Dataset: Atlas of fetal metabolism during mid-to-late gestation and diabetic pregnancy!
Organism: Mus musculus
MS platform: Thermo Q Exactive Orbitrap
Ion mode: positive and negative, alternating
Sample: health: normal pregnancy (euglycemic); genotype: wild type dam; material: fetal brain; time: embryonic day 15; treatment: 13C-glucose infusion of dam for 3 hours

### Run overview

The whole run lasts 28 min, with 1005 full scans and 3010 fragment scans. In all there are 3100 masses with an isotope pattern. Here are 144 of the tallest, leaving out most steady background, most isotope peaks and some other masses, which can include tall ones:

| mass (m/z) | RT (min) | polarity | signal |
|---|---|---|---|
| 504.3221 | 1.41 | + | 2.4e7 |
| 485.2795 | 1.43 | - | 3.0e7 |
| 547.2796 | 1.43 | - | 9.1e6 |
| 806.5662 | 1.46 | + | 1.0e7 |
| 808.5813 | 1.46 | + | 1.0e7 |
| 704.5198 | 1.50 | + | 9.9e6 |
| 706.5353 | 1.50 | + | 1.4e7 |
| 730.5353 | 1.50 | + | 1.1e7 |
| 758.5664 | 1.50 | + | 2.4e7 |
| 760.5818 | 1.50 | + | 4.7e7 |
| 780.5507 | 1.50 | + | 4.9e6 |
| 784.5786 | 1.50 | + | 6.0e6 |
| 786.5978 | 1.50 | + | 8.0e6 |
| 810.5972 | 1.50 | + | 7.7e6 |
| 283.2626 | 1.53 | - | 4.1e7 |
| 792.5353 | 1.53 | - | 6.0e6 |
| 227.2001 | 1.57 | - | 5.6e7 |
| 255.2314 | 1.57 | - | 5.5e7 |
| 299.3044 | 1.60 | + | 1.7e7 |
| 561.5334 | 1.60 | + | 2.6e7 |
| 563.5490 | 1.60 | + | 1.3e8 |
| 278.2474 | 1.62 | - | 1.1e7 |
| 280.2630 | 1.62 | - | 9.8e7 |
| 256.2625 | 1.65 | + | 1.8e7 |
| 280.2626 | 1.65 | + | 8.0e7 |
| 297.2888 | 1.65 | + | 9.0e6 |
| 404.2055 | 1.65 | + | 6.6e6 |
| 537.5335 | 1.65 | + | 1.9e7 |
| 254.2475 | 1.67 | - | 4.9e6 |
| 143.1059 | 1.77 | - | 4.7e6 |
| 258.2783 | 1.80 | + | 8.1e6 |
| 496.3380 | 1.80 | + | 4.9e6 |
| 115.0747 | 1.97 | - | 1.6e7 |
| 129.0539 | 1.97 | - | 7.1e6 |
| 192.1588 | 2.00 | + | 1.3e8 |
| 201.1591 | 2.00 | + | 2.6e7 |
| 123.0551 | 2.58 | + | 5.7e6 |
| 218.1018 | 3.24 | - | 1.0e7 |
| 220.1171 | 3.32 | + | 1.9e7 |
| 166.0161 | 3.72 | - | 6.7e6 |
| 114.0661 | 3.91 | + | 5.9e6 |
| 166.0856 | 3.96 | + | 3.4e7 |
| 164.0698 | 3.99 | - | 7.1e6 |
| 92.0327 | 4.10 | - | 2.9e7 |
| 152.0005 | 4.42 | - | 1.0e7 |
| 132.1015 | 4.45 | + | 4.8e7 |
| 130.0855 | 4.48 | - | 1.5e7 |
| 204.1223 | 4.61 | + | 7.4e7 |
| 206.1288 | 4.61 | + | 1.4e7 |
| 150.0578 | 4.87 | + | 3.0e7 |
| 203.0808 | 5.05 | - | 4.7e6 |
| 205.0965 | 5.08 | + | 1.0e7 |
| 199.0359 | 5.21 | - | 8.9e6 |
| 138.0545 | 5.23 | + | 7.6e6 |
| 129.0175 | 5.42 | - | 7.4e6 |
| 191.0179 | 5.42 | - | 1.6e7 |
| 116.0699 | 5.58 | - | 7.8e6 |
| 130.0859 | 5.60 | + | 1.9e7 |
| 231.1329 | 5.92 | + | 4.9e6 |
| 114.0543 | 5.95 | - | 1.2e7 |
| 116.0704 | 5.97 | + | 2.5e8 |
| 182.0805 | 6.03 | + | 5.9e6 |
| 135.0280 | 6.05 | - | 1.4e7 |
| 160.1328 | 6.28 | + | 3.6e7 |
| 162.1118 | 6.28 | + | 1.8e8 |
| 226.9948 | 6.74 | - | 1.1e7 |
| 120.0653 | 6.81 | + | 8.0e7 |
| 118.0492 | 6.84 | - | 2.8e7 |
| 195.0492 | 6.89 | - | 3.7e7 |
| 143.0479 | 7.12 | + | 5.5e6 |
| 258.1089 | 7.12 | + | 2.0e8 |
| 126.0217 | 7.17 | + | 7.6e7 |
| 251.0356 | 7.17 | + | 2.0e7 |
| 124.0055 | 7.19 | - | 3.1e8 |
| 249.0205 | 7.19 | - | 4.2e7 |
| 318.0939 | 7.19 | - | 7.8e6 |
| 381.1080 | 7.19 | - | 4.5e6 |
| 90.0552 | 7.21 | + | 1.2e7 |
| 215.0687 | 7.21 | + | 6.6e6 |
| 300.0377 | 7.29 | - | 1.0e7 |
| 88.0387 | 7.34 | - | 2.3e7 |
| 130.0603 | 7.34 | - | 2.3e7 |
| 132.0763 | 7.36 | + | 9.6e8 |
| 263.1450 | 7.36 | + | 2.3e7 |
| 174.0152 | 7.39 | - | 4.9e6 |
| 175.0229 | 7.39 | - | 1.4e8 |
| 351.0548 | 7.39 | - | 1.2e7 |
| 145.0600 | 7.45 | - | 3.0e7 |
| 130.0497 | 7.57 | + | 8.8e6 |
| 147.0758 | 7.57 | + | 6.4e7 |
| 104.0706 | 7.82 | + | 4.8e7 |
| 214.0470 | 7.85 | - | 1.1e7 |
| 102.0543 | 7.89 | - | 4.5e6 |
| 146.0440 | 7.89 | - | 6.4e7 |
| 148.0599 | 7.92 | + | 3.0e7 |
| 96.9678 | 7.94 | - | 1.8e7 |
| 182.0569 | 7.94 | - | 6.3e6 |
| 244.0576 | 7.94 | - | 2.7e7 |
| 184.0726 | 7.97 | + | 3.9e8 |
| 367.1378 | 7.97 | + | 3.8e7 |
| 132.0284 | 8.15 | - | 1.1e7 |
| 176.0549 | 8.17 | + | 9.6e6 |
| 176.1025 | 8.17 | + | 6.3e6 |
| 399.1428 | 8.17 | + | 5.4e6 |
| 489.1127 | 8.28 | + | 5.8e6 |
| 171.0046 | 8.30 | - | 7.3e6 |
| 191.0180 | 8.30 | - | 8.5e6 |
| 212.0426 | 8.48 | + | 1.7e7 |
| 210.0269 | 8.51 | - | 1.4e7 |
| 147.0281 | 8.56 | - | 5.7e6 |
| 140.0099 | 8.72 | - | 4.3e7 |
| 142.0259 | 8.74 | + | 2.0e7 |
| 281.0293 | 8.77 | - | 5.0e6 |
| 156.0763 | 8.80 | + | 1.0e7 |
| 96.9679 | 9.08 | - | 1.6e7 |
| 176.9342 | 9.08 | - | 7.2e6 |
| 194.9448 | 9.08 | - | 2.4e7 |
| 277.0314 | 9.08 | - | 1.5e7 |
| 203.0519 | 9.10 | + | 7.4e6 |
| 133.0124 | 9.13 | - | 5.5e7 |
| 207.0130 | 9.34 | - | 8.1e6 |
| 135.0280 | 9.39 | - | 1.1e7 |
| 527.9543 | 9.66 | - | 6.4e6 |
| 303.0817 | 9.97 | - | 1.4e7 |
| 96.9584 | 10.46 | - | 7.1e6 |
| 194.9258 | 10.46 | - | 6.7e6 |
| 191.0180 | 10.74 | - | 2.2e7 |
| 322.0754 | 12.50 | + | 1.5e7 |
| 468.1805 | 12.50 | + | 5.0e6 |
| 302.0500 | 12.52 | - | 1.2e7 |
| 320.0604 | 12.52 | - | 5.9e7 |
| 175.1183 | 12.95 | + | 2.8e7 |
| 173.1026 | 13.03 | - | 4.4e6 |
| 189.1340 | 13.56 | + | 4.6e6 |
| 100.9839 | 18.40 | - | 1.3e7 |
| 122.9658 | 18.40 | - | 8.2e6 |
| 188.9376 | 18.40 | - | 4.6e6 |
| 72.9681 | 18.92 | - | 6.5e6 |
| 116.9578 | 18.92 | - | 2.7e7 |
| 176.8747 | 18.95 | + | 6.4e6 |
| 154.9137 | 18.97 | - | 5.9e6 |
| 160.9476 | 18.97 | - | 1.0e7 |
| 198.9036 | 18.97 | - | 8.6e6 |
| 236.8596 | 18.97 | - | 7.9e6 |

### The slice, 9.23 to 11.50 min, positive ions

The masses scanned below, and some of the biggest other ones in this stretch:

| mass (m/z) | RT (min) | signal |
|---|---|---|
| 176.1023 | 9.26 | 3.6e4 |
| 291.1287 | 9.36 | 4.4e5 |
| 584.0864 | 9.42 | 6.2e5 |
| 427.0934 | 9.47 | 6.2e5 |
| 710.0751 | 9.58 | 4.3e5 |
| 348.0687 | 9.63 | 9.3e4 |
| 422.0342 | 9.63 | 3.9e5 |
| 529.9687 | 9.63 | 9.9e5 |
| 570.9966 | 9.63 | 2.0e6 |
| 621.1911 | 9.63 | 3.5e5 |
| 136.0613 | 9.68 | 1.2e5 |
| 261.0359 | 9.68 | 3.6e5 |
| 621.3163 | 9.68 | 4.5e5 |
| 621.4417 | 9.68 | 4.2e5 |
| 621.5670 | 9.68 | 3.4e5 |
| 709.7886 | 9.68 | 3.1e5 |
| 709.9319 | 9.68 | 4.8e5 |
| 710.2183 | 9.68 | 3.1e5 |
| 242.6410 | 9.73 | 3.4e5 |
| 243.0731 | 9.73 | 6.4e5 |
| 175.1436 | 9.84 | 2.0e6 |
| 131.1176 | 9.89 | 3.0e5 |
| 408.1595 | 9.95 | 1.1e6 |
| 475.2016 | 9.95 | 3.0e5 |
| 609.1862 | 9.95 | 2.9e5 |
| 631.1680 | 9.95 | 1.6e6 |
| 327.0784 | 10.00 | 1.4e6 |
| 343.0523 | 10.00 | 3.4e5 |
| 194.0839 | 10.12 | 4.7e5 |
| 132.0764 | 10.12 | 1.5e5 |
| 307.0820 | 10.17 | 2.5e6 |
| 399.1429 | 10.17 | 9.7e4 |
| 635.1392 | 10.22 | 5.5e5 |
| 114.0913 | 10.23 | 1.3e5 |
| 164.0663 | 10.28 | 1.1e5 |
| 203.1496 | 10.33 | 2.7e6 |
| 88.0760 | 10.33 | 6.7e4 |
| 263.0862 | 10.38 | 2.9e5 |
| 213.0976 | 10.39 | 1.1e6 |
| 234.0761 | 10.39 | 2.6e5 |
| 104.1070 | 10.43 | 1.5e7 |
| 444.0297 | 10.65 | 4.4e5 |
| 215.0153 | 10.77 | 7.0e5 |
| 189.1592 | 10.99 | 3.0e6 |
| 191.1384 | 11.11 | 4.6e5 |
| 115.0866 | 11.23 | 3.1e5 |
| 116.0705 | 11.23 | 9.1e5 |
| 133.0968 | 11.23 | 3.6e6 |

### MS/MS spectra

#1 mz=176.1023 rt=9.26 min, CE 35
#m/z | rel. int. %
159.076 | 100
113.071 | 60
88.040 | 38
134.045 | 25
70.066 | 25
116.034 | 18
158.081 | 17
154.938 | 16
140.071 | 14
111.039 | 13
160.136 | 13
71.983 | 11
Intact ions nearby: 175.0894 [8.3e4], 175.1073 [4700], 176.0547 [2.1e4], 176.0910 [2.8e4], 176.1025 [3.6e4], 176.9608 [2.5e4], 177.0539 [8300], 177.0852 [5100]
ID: Tentatively Citrulline, NC(=O)NCCCC(N)C(=O)O or a related isomer (C6H13N3O3, [M+H]+). The spectrum may be mixed.
Peaks: m/z 70.066 C4H8N+ | m/z 88.040 C3H6NO2+ loss of C3H8N2O | m/z 113.071 C5H9N2O+ loss of CH5NO2 | m/z 116.034 C4H6NO3+ loss of C2H8N2 | m/z 159.076 C6H11N2O3+ loss of NH3
Candidates, with the chance of each: Citrulline, NC(=O)NCCCC(N)C(=O)O as [M+H]+ 0.47 | 6-methyl-2-oxo-1,3-diazinane-4-carboxylic acid, CC1CC(C(=O)O)NC(=O)N1 as [M+NH4]+ 0.07 | 4-amino-2-(2-aminoethylamino)-4-oxobutanoic acid, NCCNC(CC(N)=O)C(=O)O as [M+H]+ 0.04 | something else 0.42

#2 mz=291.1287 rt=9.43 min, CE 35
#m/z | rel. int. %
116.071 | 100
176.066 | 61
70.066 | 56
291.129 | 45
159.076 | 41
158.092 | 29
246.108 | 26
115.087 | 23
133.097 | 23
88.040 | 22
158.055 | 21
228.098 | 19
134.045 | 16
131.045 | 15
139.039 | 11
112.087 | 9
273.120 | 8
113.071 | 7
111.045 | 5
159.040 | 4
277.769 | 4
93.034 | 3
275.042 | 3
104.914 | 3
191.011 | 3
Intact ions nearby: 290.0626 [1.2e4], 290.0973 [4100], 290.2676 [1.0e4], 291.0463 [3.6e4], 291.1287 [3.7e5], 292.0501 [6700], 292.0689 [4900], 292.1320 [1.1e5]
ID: Precursor loses CH3NO to 246.108. Small ions: 116.071 C5H10NO2+, 115.087 C5H11N2O+, 113.071 C5H9N2O+, 88.040 C3H6NO2+, 70.066 C4H8N+. No formula scored well. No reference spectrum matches.

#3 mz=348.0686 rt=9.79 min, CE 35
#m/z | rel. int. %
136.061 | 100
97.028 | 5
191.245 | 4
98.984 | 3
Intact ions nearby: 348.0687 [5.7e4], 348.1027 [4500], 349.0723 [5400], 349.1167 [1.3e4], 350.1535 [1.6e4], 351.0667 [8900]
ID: [M+H]+ of C10H14N5O7P: adenosine 5'-monophosphate, Nc1ncnc2c1ncn2C1OC(COP(=O)(O)O)C(O)C1O, or an isomer much like it.
Peaks: m/z 97.028 C5H5O2+
Candidates for C10H14N5O7P [M+H]+, with the chance of each: adenosine 5'-monophosphate, Nc1ncnc2c1ncn2C1OC(COP(=O)(O)O)C(O)C1O 0.39 | 2'-Adenylic acid, Nc1ncnc2c1ncn2C1OC(CO)C(O)C1OP(=O)(O)O 0.05 | 3'-AMP, Nc1ncnc2c1ncn2C1OC(CO)C(OP(=O)(O)O)C1O 0.04 | 7-(5-O-phosphono-ribofuranosyl)-7H-purin-2-amine, N=c1nc2ncn(C3OC(COP(=O)(O)O)C(O)C3O)c2c[nH]1 0.03 | something else 0.49

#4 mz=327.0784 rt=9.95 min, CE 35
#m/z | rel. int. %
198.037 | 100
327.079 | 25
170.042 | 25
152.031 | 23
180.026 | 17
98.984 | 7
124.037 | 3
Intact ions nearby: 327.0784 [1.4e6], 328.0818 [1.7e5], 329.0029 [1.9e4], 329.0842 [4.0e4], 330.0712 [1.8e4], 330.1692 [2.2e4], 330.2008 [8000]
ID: Likely spaglumic acid, CC(=O)NC(CC(=O)O)C(=O)NC(CCC(=O)O)C(=O)O or a close isomer (C11H16N2O8, [M+Na]+).
Peaks: m/z 152.031 C5H7NNaO3+ | m/z 170.042 C5H9NNaO4+ | m/z 180.026 C6H7NNaO4+ | m/z 198.037 C6H9NNaO5+ | m/z 327.079 precursor

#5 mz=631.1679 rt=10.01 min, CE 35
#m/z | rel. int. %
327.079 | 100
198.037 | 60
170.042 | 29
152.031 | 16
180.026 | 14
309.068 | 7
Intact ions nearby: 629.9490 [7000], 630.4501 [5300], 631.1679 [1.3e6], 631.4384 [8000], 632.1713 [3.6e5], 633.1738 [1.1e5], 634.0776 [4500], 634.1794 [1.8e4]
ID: Comes out with scan 4, and together they fit one molecule, C11H16N2O8, as [M+Na]+ there and [2M+Na]+ here. That would make the ion C22H32N4NaO16+.

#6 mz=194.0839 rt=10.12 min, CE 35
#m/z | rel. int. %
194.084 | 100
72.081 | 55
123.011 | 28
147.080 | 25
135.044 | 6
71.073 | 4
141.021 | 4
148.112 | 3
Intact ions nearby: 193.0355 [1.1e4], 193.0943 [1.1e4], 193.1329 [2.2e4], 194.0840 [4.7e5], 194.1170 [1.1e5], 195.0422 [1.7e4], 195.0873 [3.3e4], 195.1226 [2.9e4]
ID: Best ion formula, uncertain: C7H16NO3S+.
Peaks: m/z 72.081 C4H10N+ | m/z 123.011 C3H7O3S+ loss of C4H9N | m/z 194.084 precursor

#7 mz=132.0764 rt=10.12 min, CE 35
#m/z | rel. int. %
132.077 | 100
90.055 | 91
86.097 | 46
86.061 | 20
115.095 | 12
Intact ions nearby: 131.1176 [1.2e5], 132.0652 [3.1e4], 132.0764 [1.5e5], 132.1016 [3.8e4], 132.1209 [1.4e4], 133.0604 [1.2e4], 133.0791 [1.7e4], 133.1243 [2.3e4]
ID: Likely formula C4H9N3O2 ([M+H]+, ion C4H10N3O2+). Likely class: Carboxylic acids and derivatives.
Peaks: m/z 90.055 C3H8NO2+ loss of CH2N2 | m/z 132.077 precursor
Candidates for C4H9N3O2 [M+H]+, with the chance of each: Creatine, CN(CC(=O)O)C(=N)N 0.39 | 2-carbamimidamidopropanoic acid, CC(NC(=N)N)C(=O)O 0.05 | something else 0.56

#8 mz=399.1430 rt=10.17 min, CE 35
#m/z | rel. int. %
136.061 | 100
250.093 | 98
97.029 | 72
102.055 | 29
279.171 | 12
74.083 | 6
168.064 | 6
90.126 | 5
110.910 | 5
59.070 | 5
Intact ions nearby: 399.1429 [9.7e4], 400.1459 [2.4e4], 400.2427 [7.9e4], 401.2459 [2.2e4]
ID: The ion is C15H23N6O5S+.
Peaks: m/z 97.029 C5H5O2+ | m/z 102.055 C4H8NO2+ | m/z 250.093 C10H12N5O3+

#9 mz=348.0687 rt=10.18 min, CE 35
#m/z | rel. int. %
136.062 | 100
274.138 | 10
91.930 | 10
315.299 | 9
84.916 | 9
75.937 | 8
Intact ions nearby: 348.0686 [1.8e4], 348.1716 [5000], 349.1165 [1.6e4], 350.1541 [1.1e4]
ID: Likely formula C10H14N5O7P ([M+H]+, ion C10H15N5O7P+).
Candidates for C10H14N5O7P [M+H]+, with the chance of each: 2'-Adenylic acid, Nc1ncnc2c1ncn2C1OC(CO)C(O)C1OP(=O)(O)O 0.28 | 3'-AMP, Nc1ncnc2c1ncn2C1OC(CO)C(OP(=O)(O)O)C1O 0.04 | adenosine 5'-monophosphate, Nc1ncnc2c1ncn2C1OC(COP(=O)(O)O)C(O)C1O 0.03 | something else 0.65

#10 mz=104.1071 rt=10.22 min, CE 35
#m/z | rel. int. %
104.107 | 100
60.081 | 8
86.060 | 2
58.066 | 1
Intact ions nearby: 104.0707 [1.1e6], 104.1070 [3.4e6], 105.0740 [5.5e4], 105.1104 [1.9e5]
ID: Likely Choline, C[N+](C)(C)CCO (C5H14NO, [M]+). Likely class: Organonitrogen compounds.
Peaks: m/z 58.066 C3H8N+ dimethyliminium | m/z 60.081 C3H10N+ protonated trimethylamine | m/z 104.107 precursor
Candidates for C5H14NO [M]+, with the chance of each: Choline, C[N+](C)(C)CCO 0.89 | something else 0.11

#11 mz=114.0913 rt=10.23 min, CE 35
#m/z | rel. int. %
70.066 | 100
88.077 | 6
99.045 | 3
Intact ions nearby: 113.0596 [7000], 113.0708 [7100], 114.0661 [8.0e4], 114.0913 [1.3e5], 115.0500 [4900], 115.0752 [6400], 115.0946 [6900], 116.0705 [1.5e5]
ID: Likely formula C6H11NO ([M+H]+, ion C6H12NO+).
Peaks: m/z 70.066 C4H8N+ loss of C2H4O | m/z 88.077 C4H10NO+ loss of C2H2
Candidates for C6H11NO [M+H]+, with the chance of each: 2,4,5-trimethyl-2,5-dihydro-1,3-oxazole, CC1=NC(C)OC1C 0.26 | something else 0.74

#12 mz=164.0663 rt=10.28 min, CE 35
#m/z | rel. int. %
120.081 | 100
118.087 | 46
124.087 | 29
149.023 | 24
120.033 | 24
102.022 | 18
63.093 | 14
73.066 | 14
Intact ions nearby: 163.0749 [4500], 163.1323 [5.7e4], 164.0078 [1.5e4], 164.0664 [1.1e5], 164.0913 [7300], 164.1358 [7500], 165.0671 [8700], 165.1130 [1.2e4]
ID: No formula scored well. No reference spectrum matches.

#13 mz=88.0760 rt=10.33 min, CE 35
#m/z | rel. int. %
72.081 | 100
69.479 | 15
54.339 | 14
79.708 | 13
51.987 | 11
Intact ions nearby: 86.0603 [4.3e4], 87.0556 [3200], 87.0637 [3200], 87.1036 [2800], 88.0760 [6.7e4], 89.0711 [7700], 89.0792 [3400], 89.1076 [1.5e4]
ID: The ion is C4H10NO+. This scan alone may not settle the call.

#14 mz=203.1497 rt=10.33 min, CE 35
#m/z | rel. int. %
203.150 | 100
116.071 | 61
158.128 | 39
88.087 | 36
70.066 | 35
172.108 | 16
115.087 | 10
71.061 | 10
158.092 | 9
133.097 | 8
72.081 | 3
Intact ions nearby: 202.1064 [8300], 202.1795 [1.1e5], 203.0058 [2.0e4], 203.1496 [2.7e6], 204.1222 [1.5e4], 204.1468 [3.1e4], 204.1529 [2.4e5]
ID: [M+H]+ of C8H18N4O2; best candidate, uncertain: Symmetric dimethylarginine, CN=C(NC)NCCCC(N)C(=O)O.
Peaks: m/z 70.066 C4H8N+ | m/z 71.061 C3H7N2+ | m/z 72.081 C4H10N+ | m/z 88.087 C3H10N3+ | m/z 115.087 C5H11N2O+ loss of C3H8N2O | m/z 116.071 C5H10NO2+ loss of C3H9N3 | m/z 133.097 C5H13N2O2+ loss of C3H6N2 | m/z 158.092 C6H12N3O2+ loss of C2H7N | m/z 158.128 C7H16N3O+ loss of CH3NO | m/z 172.108 C7H14N3O2+ loss of CH5N | m/z 203.150 precursor
Candidates for C8H18N4O2 [M+H]+, with the chance of each: Symmetric dimethylarginine, CN=C(NC)NCCCC(N)C(=O)O 0.53 | N,N-dimethylarginine, [H]N=C(NCCCC(N)C(=O)O)N(C)C 0.12 | something else 0.35

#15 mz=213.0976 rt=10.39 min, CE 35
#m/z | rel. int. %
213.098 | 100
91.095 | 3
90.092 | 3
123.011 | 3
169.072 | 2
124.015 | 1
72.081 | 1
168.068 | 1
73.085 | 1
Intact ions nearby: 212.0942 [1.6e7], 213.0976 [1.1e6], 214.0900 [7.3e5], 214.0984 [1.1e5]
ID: The ion is C7H18NO4S+. What was isolated is the M+1 isotope of that ion.

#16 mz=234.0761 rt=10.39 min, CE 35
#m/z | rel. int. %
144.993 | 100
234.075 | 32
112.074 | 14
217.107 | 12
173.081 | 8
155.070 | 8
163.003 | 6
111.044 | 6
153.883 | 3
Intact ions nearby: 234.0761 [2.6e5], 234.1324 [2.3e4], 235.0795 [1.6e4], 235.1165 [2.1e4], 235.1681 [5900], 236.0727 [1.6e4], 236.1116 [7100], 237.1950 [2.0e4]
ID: [M+Na]+ of C7H17NO4S; best candidate, uncertain: C[N+](C)(CCO)CCCS(=O)(=O)[O-].
Peaks: m/z 111.044 C6H7O2+ | m/z 112.074 C4H11NNaO+ | m/z 144.993 C3H6NaO3S+ loss of C4H11NO | m/z 163.003 C3H8NaO4S+ loss of C4H9N | m/z 234.075 precursor
Candidates for C7H17NO4S [M+Na]+, with the chance of each: C[N+](C)(CCO)CCCS(=O)(=O)[O-] 0.59 | something else 0.41

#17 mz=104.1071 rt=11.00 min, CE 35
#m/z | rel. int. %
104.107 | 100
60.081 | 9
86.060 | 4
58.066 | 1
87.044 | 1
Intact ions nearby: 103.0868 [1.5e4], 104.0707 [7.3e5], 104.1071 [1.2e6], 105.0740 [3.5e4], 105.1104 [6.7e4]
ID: Likely Choline, C[N+](C)(C)CCO (C5H14NO, [M]+).
Peaks: m/z 58.066 C3H8N+ dimethyliminium | m/z 60.081 C3H10N+ protonated trimethylamine | m/z 104.107 precursor
Candidates for C5H14NO [M]+, with the chance of each: Choline, C[N+](C)(C)CCO 0.89 | something else 0.11

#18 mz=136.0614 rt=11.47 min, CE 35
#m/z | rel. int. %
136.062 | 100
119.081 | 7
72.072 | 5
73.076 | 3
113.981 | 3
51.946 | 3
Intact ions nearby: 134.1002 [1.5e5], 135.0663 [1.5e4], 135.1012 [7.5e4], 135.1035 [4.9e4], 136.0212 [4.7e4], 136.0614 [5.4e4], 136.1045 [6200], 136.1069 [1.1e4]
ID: Best ion formula, uncertain: C5H6N5+. The spectrum may be mixed.

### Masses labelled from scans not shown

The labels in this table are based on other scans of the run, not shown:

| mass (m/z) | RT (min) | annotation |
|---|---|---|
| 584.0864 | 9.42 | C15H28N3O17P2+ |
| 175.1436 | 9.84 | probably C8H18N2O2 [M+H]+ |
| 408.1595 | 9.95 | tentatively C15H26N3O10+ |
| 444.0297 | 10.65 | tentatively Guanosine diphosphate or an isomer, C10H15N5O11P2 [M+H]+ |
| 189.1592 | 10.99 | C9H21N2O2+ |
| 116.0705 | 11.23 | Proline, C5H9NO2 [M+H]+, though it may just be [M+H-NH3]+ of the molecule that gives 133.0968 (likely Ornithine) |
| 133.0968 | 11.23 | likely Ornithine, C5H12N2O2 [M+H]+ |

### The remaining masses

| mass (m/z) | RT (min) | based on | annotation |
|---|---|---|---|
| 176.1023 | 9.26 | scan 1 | tentatively Citrulline or an isomer, C6H13N3O3 [M+H]+ (the spectrum may be mixed) |
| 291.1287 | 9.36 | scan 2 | not assigned |
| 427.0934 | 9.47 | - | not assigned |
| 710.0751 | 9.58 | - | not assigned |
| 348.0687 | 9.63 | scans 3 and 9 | adenosine 5'-monophosphate or an isomer, C10H14N5O7P [M+H]+ |
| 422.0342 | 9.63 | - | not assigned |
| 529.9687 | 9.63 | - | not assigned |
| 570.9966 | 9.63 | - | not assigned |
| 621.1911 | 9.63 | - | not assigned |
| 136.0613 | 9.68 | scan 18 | tentatively C5H6N5+ (the spectrum may be mixed) |
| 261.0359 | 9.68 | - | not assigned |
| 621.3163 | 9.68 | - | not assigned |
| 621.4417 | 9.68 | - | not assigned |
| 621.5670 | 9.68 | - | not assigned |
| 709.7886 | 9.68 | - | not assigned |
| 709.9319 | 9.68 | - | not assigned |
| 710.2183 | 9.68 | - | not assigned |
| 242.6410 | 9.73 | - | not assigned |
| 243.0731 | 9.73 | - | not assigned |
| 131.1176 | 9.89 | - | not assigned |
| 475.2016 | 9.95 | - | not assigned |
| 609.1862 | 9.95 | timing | probably [2M+H]+ of the molecule that gives 327.0784 (likely spaglumic acid or an isomer) |
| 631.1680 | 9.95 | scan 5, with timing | probably [2M+Na]+ of the molecule that gives 327.0784 (likely spaglumic acid or an isomer) |
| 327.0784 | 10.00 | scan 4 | likely spaglumic acid or an isomer, C11H16N2O8 [M+Na]+ |
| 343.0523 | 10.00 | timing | probably [M+K]+ of the molecule that gives 327.0784 (likely spaglumic acid or an isomer) |
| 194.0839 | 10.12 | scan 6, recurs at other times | tentatively C7H16NO3S+ (perhaps background, or a peak's tail) |
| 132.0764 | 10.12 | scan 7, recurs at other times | probably C4H9N3O2 [M+H]+ (perhaps background, or a peak's tail) |
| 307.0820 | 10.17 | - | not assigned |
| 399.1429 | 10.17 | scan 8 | C15H23N6O5S+ |
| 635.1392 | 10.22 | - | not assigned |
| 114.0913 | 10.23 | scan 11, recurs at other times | probably C6H11NO [M+H]+ (perhaps background, or a peak's tail) |
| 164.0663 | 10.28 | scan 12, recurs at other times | not assigned (perhaps background, or a peak's tail) |
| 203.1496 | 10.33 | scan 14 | tentatively Symmetric dimethylarginine, C8H18N4O2 [M+H]+ |
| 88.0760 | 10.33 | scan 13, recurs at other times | probably C4H10NO+ (perhaps background, or a peak's tail) |
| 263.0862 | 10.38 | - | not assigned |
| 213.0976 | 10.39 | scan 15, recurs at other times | perhaps an isotope peak of C7H18NO4S+ (perhaps background, or a peak's tail) |
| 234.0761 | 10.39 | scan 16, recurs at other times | tentatively C[N+](C)(CCO)CCCS(=O)(=O)[O-], C7H17NO4S [M+Na]+, usually a lab contaminant (perhaps background, or a peak's tail) |
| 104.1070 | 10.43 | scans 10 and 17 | likely Choline, C5H14NO [M]+ |
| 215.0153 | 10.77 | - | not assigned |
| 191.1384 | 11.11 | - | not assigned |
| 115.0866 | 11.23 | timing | probably [M+H-H2O]+ of the molecule that gives 133.0968 (likely Ornithine) |

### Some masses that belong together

- At 10.00 min, 4 masses probably come from one molecule, likely spaglumic acid or an isomer (C11H16N2O8): 327.0784 [M+Na]+, 343.0523 [M+K]+, 609.1862 [2M+H]+ and 631.1680 [2M+Na]+.
- At 11.23 min, 2 masses probably come from one molecule, likely Ornithine (C5H12N2O2): 133.0968 [M+H]+ and 115.0866 [M+H-H2O]+.